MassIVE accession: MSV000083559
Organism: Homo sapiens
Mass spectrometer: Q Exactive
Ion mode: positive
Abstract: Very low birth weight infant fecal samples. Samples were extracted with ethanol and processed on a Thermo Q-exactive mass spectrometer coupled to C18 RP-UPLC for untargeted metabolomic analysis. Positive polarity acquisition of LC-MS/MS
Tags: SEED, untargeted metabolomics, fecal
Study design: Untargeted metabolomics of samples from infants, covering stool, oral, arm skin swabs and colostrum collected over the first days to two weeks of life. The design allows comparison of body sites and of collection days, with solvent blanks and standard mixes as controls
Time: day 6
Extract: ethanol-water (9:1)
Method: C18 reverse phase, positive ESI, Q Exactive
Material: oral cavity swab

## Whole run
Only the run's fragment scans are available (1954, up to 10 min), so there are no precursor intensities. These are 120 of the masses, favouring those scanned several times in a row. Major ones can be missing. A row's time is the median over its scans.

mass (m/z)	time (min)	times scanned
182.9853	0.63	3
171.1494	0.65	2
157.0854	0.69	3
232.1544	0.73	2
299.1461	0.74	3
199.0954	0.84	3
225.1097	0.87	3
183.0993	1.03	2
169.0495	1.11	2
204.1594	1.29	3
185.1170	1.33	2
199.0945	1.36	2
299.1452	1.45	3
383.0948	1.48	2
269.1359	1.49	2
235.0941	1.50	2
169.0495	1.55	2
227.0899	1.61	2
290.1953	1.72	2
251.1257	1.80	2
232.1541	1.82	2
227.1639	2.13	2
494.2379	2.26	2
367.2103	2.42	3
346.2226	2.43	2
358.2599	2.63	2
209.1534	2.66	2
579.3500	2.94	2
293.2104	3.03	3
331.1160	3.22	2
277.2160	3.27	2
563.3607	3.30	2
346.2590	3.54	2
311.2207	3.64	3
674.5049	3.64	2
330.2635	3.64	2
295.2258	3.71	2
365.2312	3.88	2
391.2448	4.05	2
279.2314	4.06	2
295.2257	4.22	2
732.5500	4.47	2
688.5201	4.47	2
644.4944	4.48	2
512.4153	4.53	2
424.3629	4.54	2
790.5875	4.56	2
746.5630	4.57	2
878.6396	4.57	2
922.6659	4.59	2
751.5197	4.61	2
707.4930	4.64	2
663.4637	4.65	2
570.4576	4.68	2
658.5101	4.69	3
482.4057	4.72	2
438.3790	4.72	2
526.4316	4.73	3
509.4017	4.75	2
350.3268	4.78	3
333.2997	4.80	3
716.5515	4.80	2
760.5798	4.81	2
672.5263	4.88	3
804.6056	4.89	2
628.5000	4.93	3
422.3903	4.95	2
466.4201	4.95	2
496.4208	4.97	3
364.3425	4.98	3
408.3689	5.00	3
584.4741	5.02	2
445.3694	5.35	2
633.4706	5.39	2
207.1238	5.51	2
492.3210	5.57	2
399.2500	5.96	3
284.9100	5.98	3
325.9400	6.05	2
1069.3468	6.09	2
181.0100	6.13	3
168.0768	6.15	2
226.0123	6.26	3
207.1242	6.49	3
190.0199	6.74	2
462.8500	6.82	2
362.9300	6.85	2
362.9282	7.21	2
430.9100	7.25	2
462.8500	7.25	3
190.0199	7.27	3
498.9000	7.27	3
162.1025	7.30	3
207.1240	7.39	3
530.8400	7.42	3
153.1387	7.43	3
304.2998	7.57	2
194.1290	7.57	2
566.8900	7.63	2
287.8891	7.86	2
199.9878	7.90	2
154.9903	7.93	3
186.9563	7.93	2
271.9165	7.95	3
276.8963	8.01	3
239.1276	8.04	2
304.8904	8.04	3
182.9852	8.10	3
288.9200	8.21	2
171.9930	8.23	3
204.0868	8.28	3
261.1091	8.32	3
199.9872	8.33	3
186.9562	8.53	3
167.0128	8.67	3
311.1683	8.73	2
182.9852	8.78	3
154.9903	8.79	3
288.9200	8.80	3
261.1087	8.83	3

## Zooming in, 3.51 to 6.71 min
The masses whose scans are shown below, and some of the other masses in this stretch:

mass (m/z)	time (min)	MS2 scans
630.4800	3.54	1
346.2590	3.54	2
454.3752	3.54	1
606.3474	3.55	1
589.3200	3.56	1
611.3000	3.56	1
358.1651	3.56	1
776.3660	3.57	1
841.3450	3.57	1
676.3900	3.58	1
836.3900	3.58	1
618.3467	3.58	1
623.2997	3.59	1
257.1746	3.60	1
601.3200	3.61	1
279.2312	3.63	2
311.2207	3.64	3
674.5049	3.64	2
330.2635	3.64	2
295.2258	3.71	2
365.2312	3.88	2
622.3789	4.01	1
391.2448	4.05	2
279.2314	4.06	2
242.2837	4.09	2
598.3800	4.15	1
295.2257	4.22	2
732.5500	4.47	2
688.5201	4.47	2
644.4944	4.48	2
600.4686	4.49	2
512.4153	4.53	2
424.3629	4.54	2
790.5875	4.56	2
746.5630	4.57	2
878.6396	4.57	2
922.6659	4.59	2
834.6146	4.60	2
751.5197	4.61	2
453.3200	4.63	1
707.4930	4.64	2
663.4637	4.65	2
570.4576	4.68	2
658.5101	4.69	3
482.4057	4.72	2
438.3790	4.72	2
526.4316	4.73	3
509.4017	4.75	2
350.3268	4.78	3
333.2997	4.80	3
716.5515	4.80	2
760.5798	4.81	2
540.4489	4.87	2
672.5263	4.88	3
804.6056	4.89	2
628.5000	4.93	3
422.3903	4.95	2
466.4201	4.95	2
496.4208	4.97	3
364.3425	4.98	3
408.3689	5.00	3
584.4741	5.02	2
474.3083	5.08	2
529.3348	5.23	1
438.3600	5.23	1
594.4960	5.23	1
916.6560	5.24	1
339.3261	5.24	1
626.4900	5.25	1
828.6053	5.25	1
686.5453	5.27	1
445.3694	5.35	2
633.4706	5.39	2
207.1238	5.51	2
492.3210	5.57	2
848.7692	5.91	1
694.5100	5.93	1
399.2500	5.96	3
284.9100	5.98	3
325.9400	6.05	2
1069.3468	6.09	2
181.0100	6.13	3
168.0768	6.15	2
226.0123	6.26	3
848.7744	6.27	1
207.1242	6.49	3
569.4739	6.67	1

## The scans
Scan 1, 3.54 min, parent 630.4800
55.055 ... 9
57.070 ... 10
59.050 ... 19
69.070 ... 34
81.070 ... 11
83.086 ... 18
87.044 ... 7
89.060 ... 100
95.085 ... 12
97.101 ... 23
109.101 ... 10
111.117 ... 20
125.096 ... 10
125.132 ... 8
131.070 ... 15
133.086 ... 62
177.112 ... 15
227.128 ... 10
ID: Ion C31H68NO11+, likely [M+NH4]+ of C31H64O11; structure open.
Annotated peaks: 227.128: C12H19O4+; 177.112: C8H17O4+; 133.086: C6H13O3+; 131.070: C6H11O3+; 125.132: C9H17+; 125.096: C8H13O+; 111.117: C8H15+; 109.101: C8H13+; 97.101: C7H13+; 95.085: C7H11+; 89.060: C4H9O2+; 87.044: C4H7O2+; 83.086: C6H11+; 81.070: C6H9+; 69.070: C5H9+; 59.050: C3H7O+; 57.070: C4H9+; 55.055: C4H7+
Candidates for C31H64O11 [M+NH4]+, with the chance of each: CCCCCCCCCCCC(O)COCCOCCOCCOCCOCCOCCOCCOCCOCCO (in silico), p=0.07; CCCCCCCCCCCOCCOCCOCCOCCOCCOCCOCCOCCOCCOCCO, p=0.03; other, p=0.90

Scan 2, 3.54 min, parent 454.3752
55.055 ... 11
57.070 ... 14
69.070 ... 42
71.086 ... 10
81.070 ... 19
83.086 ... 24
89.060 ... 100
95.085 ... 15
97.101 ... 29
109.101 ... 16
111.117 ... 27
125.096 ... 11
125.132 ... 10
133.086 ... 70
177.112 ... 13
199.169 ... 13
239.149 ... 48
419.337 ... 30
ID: Ion C23H52NO7+, likely [M+NH4]+ of C23H48O7; structure open. A better scan would help confirm this.
Annotated peaks: 419.337: C23H47O6+; 239.149: C10H23O6+; 199.169: C12H23O2+; 177.112: C8H17O4+; 133.086: C6H13O3+; 125.132: C9H17+; 125.096: C8H13O+; 111.117: C8H15+; 109.101: C8H13+; 97.101: C7H13+; 95.085: C7H11+; 89.060: C4H9O2+; 83.086: C6H11+; 81.070: C6H9+; 71.086: C5H11+; 69.070: C5H9+; 57.070: C4H9+; 55.055: C4H7+

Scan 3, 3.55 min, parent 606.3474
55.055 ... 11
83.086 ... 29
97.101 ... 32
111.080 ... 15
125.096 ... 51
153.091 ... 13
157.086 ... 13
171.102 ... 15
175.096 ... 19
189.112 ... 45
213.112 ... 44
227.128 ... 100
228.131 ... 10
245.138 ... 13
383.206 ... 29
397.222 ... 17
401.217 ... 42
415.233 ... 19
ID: Tentative composition C29H52NO12+.
Annotated peaks: 415.233: C21H35O8+; 401.217: C20H33O8+; 397.222: C21H33O7+; 383.206: C20H31O7+; 245.138: C12H21O5+; 227.128: C12H19O4+; 213.112: C11H17O4+; 189.112: C9H17O4+; 175.096: C8H15O4+; 171.102: C9H15O3+; 157.086: C8H13O3+; 153.091: C9H13O2+; 125.096: C8H13O+; 111.080: C7H11O+; 97.101: C7H13+; 83.086: C6H11+; 55.055: C4H7+

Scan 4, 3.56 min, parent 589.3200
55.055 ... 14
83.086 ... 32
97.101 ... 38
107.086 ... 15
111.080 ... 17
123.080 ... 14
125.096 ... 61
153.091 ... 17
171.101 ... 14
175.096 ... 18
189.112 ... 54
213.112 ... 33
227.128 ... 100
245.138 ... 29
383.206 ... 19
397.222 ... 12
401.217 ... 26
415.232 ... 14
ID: Tentative composition C29H49O12+.
Annotated peaks: 415.232: C21H35O8+; 401.217: C20H33O8+; 397.222: C21H33O7+; 383.206: C20H31O7+; 245.138: C12H21O5+; 227.128: C12H19O4+; 213.112: C11H17O4+; 189.112: C9H17O4+; 175.096: C8H15O4+; 171.101: C9H15O3+; 153.091: C9H13O2+; 125.096: C8H13O+; 123.080: C8H11O+; 111.080: C7H11O+; 107.086: C8H11+; 97.101: C7H13+; 83.086: C6H11+; 55.055: C4H7+

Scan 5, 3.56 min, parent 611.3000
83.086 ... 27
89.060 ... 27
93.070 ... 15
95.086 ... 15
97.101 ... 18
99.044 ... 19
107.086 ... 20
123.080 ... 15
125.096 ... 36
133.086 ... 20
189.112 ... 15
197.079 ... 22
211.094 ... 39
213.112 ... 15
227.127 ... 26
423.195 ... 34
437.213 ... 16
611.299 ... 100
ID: Small ions: 107.086 C8H11+, 97.101 C7H13+, 95.086 C7H11+, 93.070 C7H9+, 89.060 C4H9O2+, 83.086 C6H11+. Often a marker: 89.060 (polyethylene glycol unit); isomers are possible.

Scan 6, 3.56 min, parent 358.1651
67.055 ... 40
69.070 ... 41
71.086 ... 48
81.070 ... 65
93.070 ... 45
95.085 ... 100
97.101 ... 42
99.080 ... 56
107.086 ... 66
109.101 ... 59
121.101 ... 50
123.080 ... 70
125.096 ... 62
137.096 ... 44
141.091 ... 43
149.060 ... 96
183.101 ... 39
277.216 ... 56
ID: Tentative composition C20H24NO5+.
Annotated peaks: 183.101: C10H15O3+; 149.060: C9H9O2+; 141.091: C8H13O2+; 137.096: C9H13O+; 125.096: C8H13O+; 123.080: C8H11O+; 121.101: C9H13+; 109.101: C8H13+; 107.086: C8H11+; 99.080: C6H11O+; 97.101: C7H13+; 95.085: C7H11+; 93.070: C7H9+; 81.070: C6H9+; 71.086: C5H11+; 69.070: C5H9+; 67.055: C5H7+

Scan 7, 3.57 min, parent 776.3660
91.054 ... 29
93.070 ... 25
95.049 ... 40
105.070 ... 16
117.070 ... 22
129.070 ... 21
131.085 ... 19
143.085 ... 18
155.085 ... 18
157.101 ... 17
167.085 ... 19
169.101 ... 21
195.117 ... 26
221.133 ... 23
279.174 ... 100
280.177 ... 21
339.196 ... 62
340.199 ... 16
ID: Ion C36H58NO17+, likely [M+NH4]+ of C36H54O17; structure open.
Annotated peaks: 339.196: C22H27O3+; 279.174: C20H23O+; 221.133: C17H17+; 195.117: C15H15+; 169.101: C13H13+; 167.085: C13H11+; 157.101: C12H13+; 155.085: C12H11+; 143.085: C11H11+; 131.085: C10H11+; 129.070: C10H9+; 117.070: C9H9+; 105.070: C8H9+; 95.049: C6H7O+; 93.070: C7H9+; 91.054: C7H7+

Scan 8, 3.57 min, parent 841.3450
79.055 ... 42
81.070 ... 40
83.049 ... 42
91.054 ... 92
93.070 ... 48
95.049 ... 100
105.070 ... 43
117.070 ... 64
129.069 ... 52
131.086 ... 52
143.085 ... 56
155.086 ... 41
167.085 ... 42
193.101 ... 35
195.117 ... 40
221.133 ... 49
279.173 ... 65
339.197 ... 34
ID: Small ions: 155.086 C12H11+, 143.085 C11H11+, 131.086 C10H11+, 129.069 C10H9+, 117.070 C9H9+, 105.070 C8H9+, 93.070 C7H9+, 91.054 C7H7+, 81.070 C6H9+, 79.055 C6H7+. Often a marker: 91.054 (benzyl or tropylium); isomers are possible.

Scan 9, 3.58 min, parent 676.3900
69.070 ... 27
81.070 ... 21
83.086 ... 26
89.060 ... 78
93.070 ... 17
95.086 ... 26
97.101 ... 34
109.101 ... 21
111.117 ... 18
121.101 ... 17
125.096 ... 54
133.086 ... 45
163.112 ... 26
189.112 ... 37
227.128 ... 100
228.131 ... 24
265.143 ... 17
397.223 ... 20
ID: Small ions: 121.101 C9H13+, 111.117 C8H15+, 109.101 C8H13+, 97.101 C7H13+, 95.086 C7H11+, 93.070 C7H9+, 89.060 C4H9O2+, 83.086 C6H11+, 81.070 C6H9+, 69.070 C5H9+. Often a marker: 89.060 (polyethylene glycol unit); isomers are possible. Tentative formulas, best first: C33H58NO13+ 0.19.

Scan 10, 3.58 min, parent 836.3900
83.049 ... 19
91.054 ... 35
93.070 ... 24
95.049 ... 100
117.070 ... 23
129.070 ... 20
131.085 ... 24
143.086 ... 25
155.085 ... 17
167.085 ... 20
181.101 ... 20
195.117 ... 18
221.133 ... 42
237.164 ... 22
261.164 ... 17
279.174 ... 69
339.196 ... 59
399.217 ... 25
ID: Small ions: 155.085 C12H11+, 143.086 C11H11+, 131.085 C10H11+, 129.070 C10H9+, 117.070 C9H9+, 93.070 C7H9+, 91.054 C7H7+. Often a marker: 91.054 (benzyl or tropylium); isomers are possible.

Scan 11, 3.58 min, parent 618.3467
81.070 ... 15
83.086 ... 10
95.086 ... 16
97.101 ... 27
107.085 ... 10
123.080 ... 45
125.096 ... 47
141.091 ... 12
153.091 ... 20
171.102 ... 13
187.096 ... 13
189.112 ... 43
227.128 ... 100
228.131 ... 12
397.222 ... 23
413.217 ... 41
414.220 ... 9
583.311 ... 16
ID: Precursor loses H2O + NH3 to 583.311. Small ions: 107.085 C8H11+, 97.101 C7H13+, 95.086 C7H11+, 83.086 C6H11+, 81.070 C6H9+. Tentative formulas, best first: C30H52NO12+ 0.26.

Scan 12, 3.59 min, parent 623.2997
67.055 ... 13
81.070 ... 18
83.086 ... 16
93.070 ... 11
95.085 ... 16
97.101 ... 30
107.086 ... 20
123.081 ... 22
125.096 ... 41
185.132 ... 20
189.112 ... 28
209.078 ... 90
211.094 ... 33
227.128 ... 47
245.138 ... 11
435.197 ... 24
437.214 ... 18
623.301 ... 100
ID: Tentative composition C30H48NaO12+.
Annotated peaks: 623.301: precursor; 435.197: C21H32NaO8+; 227.128: C12H19O4+; 211.094: C9H16NaO4+; 209.078: C9H14NaO4+; 189.112: C9H17O4+; 185.132: C14H17+; 125.096: C8H13O+; 123.081: C8H11O+; 107.086: C8H11+; 97.101: C7H13+; 95.085: C7H11+; 93.070: C7H9+; 83.086: C6H11+; 81.070: C6H9+; 67.055: C5H7+

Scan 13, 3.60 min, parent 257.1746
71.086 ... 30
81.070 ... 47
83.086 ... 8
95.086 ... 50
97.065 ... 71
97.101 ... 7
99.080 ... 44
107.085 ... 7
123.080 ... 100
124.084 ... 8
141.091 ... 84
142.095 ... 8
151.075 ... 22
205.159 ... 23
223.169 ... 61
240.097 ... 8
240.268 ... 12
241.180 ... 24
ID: Tentative composition C14H25O4+.
Annotated peaks: 141.091: C8H13O2+; 123.080: C8H11O+; 107.085: C8H11+; 99.080: C6H11O+; 97.101: C7H13+; 97.065: C6H9O+; 95.086: C7H11+; 83.086: C6H11+; 81.070: C6H9+; 71.086: C5H11+

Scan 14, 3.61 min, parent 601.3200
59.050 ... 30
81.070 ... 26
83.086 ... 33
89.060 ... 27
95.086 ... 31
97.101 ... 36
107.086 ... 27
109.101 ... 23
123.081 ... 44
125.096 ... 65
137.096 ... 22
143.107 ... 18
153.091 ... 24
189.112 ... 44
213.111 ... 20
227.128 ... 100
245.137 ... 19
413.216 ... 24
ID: Ion C30H49O12+, likely [M+H]+ of C30H48O12; structure open. A better scan would help confirm this.
Annotated peaks: 413.216: C21H33O8+; 245.137: C12H21O5+; 227.128: C12H19O4+; 213.111: C11H17O4+; 189.112: C9H17O4+; 153.091: C9H13O2+; 143.107: C8H15O2+; 137.096: C9H13O+; 125.096: C8H13O+; 123.081: C8H11O+; 109.101: C8H13+; 107.086: C8H11+; 97.101: C7H13+; 95.086: C7H11+; 89.060: C4H9O2+; 83.086: C6H11+; 81.070: C6H9+; 59.050: C3H7O+

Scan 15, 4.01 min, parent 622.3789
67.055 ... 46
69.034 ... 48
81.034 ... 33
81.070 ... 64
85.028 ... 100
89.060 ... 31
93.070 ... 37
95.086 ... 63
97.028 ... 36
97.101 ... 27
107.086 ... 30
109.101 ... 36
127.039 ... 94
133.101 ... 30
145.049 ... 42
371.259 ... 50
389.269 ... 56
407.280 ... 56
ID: [M+NH4]+ of C30H52O12; a weak lead is CCCCCC=CCC=CCCCCCCCC(=O)OCC1(OC2OC(CO)C(O)C(O)C2O)OC(CO)C(O)C1O or something close to it.
Annotated peaks: 145.049: C6H9O4+; 133.101: C10H13+; 127.039: C6H7O3+; 109.101: C8H13+; 107.086: C8H11+; 97.101: C7H13+; 97.028: C5H5O2+; 95.086: C7H11+; 93.070: C7H9+; 89.060: C4H9O2+; 85.028: C4H5O2+; 81.070: C6H9+; 81.034: C5H5O+; 69.034: C4H5O+; 67.055: C5H7+

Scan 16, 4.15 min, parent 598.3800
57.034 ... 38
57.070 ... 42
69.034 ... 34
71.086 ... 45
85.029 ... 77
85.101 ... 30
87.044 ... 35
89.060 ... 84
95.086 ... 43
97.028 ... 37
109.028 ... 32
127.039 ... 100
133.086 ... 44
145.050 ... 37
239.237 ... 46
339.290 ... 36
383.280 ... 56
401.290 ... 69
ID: Ion C28H56NO12+, likely [M+NH4]+ of C28H52O12; structure open.
Annotated peaks: 401.290: C22H41O6+; 339.290: C21H39O3+; 239.237: C16H31O+; 145.050: C6H9O4+; 133.086: C6H13O3+; 127.039: C6H7O3+; 109.028: C6H5O2+; 97.028: C5H5O2+; 95.086: C7H11+; 89.060: C4H9O2+; 87.044: C4H7O2+; 85.101: C6H13+; 85.029: C4H5O2+; 71.086: C5H11+; 69.034: C4H5O+; 57.070: C4H9+; 57.034: C3H5O+

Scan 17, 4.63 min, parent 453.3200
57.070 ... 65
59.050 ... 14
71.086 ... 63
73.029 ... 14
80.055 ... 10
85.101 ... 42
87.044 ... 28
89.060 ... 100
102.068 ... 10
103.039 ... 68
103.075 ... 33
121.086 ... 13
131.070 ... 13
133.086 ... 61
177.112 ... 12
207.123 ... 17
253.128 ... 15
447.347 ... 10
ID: Small ions: 121.086 C5H13O3+, 103.039 C4H7O3+, 89.060 C4H9O2+, 87.044 C4H7O2+, 85.101 C6H13+, 73.029 C3H5O2+, 71.086 C5H11+, 59.050 C3H7O+, 57.070 C4H9+. Often a marker: 89.060 (polyethylene glycol unit); isomers are possible. Tentative formulas, best first: C26H45O6+ 0.49.

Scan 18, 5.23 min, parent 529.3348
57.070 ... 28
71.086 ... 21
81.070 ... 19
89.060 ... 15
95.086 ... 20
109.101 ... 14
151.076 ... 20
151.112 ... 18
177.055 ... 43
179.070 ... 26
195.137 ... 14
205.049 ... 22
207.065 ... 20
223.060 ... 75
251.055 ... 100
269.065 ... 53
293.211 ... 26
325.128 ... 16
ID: Tentative composition C28H49O9+. Another ion of the same compound would help confirm this.
Annotated peaks: 293.211: C18H29O3+; 269.065: C12H13O7+; 251.055: C12H11O6+; 223.060: C11H11O5+; 207.065: C11H11O4+; 205.049: C11H9O4+; 195.137: C12H19O2+; 179.070: C10H11O3+; 177.055: C10H9O3+; 151.112: C10H15O+; 151.076: C9H11O2+; 109.101: C8H13+; 95.086: C7H11+; 89.060: C4H9O2+; 81.070: C6H9+; 71.086: C5H11+; 57.070: C4H9+

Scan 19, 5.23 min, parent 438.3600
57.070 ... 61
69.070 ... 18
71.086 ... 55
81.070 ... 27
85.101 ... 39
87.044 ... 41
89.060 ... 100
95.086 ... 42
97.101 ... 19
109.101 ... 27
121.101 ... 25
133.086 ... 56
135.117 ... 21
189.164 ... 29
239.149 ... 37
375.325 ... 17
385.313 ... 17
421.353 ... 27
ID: Ion formula C26H48NO4+; adduct and structure open. A better scan would help confirm this.
Annotated peaks: 421.353: C26H47NO3+•; 385.313: C26H41O2+; 375.325: C25H43O2+; 189.164: C14H21+; 135.117: C10H15+; 121.101: C9H13+; 109.101: C8H13+; 97.101: C7H13+; 95.086: C7H11+; 87.044: C4H7O2+; 85.101: C6H13+; 81.070: C6H9+; 71.086: C5H11+; 69.070: C5H9+; 57.070: C4H9+

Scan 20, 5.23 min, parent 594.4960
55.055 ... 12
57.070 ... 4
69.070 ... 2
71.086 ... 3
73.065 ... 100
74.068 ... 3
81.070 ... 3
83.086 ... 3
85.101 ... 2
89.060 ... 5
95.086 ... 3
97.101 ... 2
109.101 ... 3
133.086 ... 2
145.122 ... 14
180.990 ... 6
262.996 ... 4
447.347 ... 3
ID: Tentative composition C32H68NO8+.
Annotated peaks: 145.122: C8H17O2+; 73.065: C4H9O+; 57.070: C4H9+; 55.055: C4H7+
Candidates for C32H64O8 [M+NH4]+, with the chance of each: 1,6,11,16,21,26,31,36-octaoxacyclotetracontane, C1CCOCCCCOCCCCOCCCCOCCCCOCCCCOCCCCOCCCCOC1, p=0.32; other, p=0.68

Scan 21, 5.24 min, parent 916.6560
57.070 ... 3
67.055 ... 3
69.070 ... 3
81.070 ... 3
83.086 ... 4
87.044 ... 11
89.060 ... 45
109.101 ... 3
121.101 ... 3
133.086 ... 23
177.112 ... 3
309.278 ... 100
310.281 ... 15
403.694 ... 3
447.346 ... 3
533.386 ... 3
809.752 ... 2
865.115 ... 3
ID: Likely CCCCCCCCC=CCCCCCCCC(=O)OCCOCCOCCOCCOCCOCCOCCOCCOCCOCCOCCOCCOCCOCCO or a close isomer (C46H90O16, [M+NH4]+).
Annotated peaks: 309.278: C20H37O2+; 133.086: C6H13O3+; 89.060: C4H9O2+; 87.044: C4H7O2+

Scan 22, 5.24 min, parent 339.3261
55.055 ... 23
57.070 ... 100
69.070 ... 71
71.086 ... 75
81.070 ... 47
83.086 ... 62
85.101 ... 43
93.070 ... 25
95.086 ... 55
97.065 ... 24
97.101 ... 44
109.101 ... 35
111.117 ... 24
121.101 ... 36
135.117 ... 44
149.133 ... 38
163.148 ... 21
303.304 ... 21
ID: Ion C22H43O2+, likely [M+H-H2O]+ of C22H44O3; structure open.
Annotated peaks: 303.304: C22H39+; 163.148: C12H19+; 149.133: C11H17+; 135.117: C10H15+; 121.101: C9H13+; 111.117: C8H15+; 109.101: C8H13+; 97.101: C7H13+; 97.065: C6H9O+; 95.086: C7H11+; 93.070: C7H9+; 85.101: C6H13+; 83.086: C6H11+; 81.070: C6H9+; 71.086: C5H11+; 69.070: C5H9+; 57.070: C4H9+; 55.055: C4H7+

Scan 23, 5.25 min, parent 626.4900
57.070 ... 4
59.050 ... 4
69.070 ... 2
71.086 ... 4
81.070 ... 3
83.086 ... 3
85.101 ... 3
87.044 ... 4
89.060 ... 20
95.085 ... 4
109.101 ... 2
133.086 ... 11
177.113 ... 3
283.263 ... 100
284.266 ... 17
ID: Likely CCCCCCCCCCCCCCCC(=O)OCCOCCOCCOCCOCCOCCOCCOCCO or a close isomer (C32H64O10, [M+NH4]+).
Annotated peaks: 283.263: C18H35O2+; 133.086: C6H13O3+; 95.085: C7H11+; 89.060: C4H9O2+; 87.044: C4H7O2+; 71.086: C5H11+; 57.070: C4H9+

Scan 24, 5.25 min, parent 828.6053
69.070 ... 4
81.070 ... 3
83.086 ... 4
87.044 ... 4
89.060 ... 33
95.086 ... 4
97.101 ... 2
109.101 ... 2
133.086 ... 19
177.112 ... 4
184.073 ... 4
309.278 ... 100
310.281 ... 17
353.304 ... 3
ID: [M+NH4]+ of C42H82O14; a weak lead is CCCCCCCCC=CCCCCCCCC(=O)OCCOCCOCCOCCOCCOCCOCCOCCOCCOCCOCCOCCO or something close to it.
Annotated peaks: 309.278: C20H37O2+; 177.112: C8H17O4+; 133.086: C6H13O3+; 89.060: C4H9O2+; 87.044: C4H7O2+

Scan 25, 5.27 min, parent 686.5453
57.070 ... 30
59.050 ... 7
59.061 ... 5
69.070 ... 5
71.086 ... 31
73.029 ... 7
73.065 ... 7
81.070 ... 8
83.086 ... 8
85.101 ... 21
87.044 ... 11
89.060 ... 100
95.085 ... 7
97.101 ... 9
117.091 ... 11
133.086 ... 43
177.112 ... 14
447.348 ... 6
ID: [M+NH4]+ of C35H72O11; a weak lead is CCCCCCCCCCCCCCCOCCOCCOCCOCCOCCOCCOCCOCCOCCOCCO or something close to it. A better scan would help confirm this.
Annotated peaks: 177.112: C8H17O4+; 133.086: C6H13O3+; 117.091: C6H13O2+; 97.101: C7H13+; 95.085: C7H11+; 89.060: C4H9O2+; 87.044: C4H7O2+; 85.101: C6H13+; 83.086: C6H11+; 81.070: C6H9+; 73.065: C4H9O+; 73.029: C3H5O2+; 71.086: C5H11+; 69.070: C5H9+; 59.050: C3H7O+; 57.070: C4H9+

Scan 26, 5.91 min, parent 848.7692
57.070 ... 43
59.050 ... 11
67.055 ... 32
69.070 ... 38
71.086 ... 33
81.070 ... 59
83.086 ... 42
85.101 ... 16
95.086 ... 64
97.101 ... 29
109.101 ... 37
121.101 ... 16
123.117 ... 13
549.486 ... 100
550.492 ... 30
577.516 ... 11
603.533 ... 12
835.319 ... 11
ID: [M+NH4]+ of TG 50:2, C53H98O6 (rule-based lipid annotation).
Annotated peaks: 603.533: C39H71O4+; 577.516: C37H69O4+; 549.486: C35H65O4+; 123.117: C9H15+; 121.101: C9H13+; 109.101: C8H13+; 97.101: C7H13+; 95.086: C7H11+; 85.101: C6H13+; 83.086: C6H11+; 81.070: C6H9+; 71.086: C5H11+; 69.070: C5H9+; 67.055: C5H7+; 59.050: C3H7O+; 57.070: C4H9+

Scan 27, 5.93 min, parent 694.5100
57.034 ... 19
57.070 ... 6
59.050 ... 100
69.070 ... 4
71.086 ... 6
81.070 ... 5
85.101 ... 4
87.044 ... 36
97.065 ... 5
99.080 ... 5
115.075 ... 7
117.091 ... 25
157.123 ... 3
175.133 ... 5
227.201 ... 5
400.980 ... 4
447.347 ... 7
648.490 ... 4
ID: Small ions: 87.044 C4H7O2+, 81.070 C6H9+, 71.086 C5H11+, 59.050 C3H7O+, 57.070 C4H9+, 57.034 C3H5O+.

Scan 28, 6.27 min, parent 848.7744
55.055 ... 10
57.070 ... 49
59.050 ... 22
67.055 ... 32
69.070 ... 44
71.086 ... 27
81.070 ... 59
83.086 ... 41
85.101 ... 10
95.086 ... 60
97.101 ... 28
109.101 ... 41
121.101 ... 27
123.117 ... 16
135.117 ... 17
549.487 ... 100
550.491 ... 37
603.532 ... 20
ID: Lipid: TG 50:2 (C53H98O6, [M+NH4]+).
Annotated peaks: 603.532: C39H71O4+; 549.487: C35H65O4+; 135.117: C10H15+; 123.117: C9H15+; 121.101: C9H13+; 109.101: C8H13+; 97.101: C7H13+; 95.086: C7H11+; 85.101: C6H13+; 83.086: C6H11+; 81.070: C6H9+; 71.086: C5H11+; 69.070: C5H9+; 67.055: C5H7+; 59.050: C3H7O+; 57.070: C4H9+; 55.055: C4H7+

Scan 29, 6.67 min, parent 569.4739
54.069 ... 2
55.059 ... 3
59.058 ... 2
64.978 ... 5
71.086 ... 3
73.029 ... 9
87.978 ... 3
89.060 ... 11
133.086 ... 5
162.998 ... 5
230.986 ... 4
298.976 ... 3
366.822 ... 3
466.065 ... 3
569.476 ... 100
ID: Ion C32H66NaO6+, likely [M+Na]+ of C32H66O6; structure open. Another ion of the same compound would help confirm this.
Annotated peaks: 569.476: precursor; 73.029: C3H5O2+; 71.086: C5H11+

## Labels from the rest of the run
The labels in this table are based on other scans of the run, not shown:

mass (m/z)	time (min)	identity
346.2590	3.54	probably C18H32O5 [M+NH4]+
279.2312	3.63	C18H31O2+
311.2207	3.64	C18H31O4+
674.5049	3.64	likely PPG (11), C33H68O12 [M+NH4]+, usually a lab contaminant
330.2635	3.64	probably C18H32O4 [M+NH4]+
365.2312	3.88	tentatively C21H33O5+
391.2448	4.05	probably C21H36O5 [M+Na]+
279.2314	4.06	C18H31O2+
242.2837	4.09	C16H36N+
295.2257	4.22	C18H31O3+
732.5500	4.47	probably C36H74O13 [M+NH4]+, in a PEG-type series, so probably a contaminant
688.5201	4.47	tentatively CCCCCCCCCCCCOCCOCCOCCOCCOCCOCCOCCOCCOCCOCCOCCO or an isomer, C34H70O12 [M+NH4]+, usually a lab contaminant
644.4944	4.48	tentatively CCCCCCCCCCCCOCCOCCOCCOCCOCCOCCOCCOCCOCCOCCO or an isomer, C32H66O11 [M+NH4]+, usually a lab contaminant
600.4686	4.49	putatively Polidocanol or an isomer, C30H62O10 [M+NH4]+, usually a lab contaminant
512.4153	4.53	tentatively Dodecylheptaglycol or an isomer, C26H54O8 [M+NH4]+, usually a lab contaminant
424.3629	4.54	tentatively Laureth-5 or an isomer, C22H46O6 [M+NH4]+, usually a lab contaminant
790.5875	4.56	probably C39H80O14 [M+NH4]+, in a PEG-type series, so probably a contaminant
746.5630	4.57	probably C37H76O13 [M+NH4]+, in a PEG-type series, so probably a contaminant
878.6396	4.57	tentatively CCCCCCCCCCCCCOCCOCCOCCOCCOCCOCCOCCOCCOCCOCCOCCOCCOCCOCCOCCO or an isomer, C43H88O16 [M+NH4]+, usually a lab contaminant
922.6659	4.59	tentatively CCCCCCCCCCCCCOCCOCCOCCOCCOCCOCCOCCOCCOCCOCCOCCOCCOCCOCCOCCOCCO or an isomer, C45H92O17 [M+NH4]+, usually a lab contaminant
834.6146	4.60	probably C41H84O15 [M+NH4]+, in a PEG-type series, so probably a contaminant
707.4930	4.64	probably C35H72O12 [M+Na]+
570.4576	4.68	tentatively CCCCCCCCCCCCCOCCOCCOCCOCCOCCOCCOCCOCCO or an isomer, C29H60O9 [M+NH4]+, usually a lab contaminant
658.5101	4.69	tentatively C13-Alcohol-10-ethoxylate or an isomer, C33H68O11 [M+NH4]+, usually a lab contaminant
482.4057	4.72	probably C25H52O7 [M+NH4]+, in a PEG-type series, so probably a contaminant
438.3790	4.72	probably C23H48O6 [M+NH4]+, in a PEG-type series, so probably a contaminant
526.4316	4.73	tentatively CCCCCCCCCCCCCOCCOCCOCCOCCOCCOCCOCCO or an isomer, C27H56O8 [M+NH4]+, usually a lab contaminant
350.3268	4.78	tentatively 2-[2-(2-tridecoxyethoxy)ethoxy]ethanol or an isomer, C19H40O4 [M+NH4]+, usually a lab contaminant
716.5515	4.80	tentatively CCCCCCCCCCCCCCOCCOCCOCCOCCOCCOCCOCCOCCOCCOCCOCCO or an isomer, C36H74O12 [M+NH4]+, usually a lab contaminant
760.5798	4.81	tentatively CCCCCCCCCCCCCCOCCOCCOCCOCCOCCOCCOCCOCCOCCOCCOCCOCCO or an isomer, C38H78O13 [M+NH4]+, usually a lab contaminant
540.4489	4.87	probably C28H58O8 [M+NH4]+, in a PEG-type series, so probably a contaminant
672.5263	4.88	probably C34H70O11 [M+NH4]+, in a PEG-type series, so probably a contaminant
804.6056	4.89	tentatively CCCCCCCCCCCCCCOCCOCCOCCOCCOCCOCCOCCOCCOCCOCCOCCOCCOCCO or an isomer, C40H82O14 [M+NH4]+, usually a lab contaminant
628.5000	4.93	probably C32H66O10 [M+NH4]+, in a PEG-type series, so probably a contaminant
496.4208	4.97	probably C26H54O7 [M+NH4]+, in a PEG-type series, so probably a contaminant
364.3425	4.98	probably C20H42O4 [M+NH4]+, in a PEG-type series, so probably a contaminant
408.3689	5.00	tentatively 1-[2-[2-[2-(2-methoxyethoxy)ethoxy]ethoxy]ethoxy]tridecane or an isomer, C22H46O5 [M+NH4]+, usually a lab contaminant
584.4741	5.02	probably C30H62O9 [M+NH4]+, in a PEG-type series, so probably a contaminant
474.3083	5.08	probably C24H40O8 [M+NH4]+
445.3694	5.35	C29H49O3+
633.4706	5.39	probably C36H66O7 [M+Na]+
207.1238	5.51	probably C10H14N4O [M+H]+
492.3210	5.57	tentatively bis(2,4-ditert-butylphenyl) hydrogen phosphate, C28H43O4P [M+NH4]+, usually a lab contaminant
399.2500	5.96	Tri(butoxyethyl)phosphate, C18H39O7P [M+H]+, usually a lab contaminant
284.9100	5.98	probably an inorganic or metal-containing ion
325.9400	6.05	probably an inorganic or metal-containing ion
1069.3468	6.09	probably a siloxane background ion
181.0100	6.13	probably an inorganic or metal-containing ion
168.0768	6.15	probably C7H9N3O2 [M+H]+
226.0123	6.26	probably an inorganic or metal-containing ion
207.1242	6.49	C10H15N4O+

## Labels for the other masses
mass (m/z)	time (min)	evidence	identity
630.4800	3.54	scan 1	probably C31H64O11 [M+NH4]+
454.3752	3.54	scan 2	probably C23H48O7 [M+NH4]+
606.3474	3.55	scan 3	tentatively C29H52NO12+
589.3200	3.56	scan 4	tentatively C29H49O12+
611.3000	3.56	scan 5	unassigned
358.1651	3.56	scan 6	tentatively C20H24NO5+
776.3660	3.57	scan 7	probably C36H54O17 [M+NH4]+
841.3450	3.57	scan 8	unassigned
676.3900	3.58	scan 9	unassigned
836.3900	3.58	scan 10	unassigned
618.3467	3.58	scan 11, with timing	probably [M+NH4]+ of the molecule that gives 601.3200 (C30H48O12)
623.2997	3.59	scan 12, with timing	probably [M+Na]+ of the molecule that gives 601.3200 (C30H48O12)
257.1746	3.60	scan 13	tentatively C14H25O4+
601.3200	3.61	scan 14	probably C30H48O12 [M+H]+
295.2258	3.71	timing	probably [M+H-H2O]+ of the molecule that gives 330.2635 (C18H32O4)
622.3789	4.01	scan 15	tentatively CCCCCC=CCC=CCCCCCCCC(=O)OCC1(OC2OC(CO)C(O)C(O)C2O)OC(CO)C(O)C1O or an isomer, C30H52O12 [M+NH4]+
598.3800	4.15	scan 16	probably C28H52O12 [M+NH4]+
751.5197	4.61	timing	probably [M+Na]+ of the molecule that gives 746.5630 (C37H76O13), in a PEG-type series, so probably a contaminant
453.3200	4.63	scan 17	unassigned
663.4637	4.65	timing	probably [M+Na]+ of the molecule that gives 658.5101 (tentatively C13-Alcohol-10-ethoxylate or an isomer), usually a lab contaminant
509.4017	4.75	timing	probably [M+H]+ of the molecule that gives 526.4316 (tentatively CCCCCCCCCCCCCOCCOCCOCCOCCOCCOCCOCCO or an isomer), usually a lab contaminant
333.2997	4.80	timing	probably [M+H]+ of the molecule that gives 350.3268 (tentatively 2-[2-(2-tridecoxyethoxy)ethoxy]ethanol or an isomer), usually a lab contaminant
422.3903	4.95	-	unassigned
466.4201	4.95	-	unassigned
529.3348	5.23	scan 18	tentatively C28H49O9+
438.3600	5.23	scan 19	probably C26H48NO4+
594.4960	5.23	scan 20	tentatively C32H68NO8+
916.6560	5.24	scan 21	likely CCCCCCCCC=CCCCCCCCC(=O)OCCOCCOCCOCCOCCOCCOCCOCCOCCOCCOCCOCCOCCOCCO or an isomer, C46H90O16 [M+NH4]+, usually a lab contaminant
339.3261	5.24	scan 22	probably C22H44O3 [M+H-H2O]+
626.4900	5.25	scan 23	likely CCCCCCCCCCCCCCCC(=O)OCCOCCOCCOCCOCCOCCOCCOCCO or an isomer, C32H64O10 [M+NH4]+, usually a lab contaminant
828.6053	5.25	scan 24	tentatively CCCCCCCCC=CCCCCCCCC(=O)OCCOCCOCCOCCOCCOCCOCCOCCOCCOCCOCCOCCO or an isomer, C42H82O14 [M+NH4]+, usually a lab contaminant
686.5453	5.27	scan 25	tentatively CCCCCCCCCCCCCCCOCCOCCOCCOCCOCCOCCOCCOCCOCCOCCO or an isomer, C35H72O11 [M+NH4]+, usually a lab contaminant
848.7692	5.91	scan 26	TG 50:2, C53H98O6 [M+NH4]+
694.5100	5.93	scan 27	unassigned
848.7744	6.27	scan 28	TG 50:2, C53H98O6 [M+NH4]+
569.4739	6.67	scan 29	probably C32H66O6 [M+Na]+

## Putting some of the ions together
- At 3.61 min, 3 masses probably come from one molecule, C30H48O12: 601.3200 [M+H]+, 623.2997 [M+Na]+ and 618.3467 [M+NH4]+.
- At 3.64 min, 2 masses probably come from one molecule, C18H32O4: 330.2635 [M+NH4]+ and 295.2258 [M+H-H2O]+.
- At 4.57 min, 2 masses probably come from one molecule, C37H76O13, in a PEG-type series, so probably a contaminant: 746.5630 [M+NH4]+ and 751.5197 [M+Na]+.
- At 4.69 min, 2 masses probably come from one molecule, tentatively C13-Alcohol-10-ethoxylate or an isomer (C33H68O11), usually a lab contaminant: 658.5101 [M+NH4]+ and 663.4637 [M+Na]+.
- At 4.73 min, 2 masses probably come from one molecule, tentatively CCCCCCCCCCCCCOCCOCCOCCOCCOCCOCCOCCO or an isomer (C27H56O8), usually a lab contaminant: 526.4316 [M+NH4]+ and 509.4017 [M+H]+.
- At 4.78 min, 2 masses probably come from one molecule, tentatively 2-[2-(2-tridecoxyethoxy)ethoxy]ethanol or an isomer (C19H40O4), usually a lab contaminant: 350.3268 [M+NH4]+ and 333.2997 [M+H]+.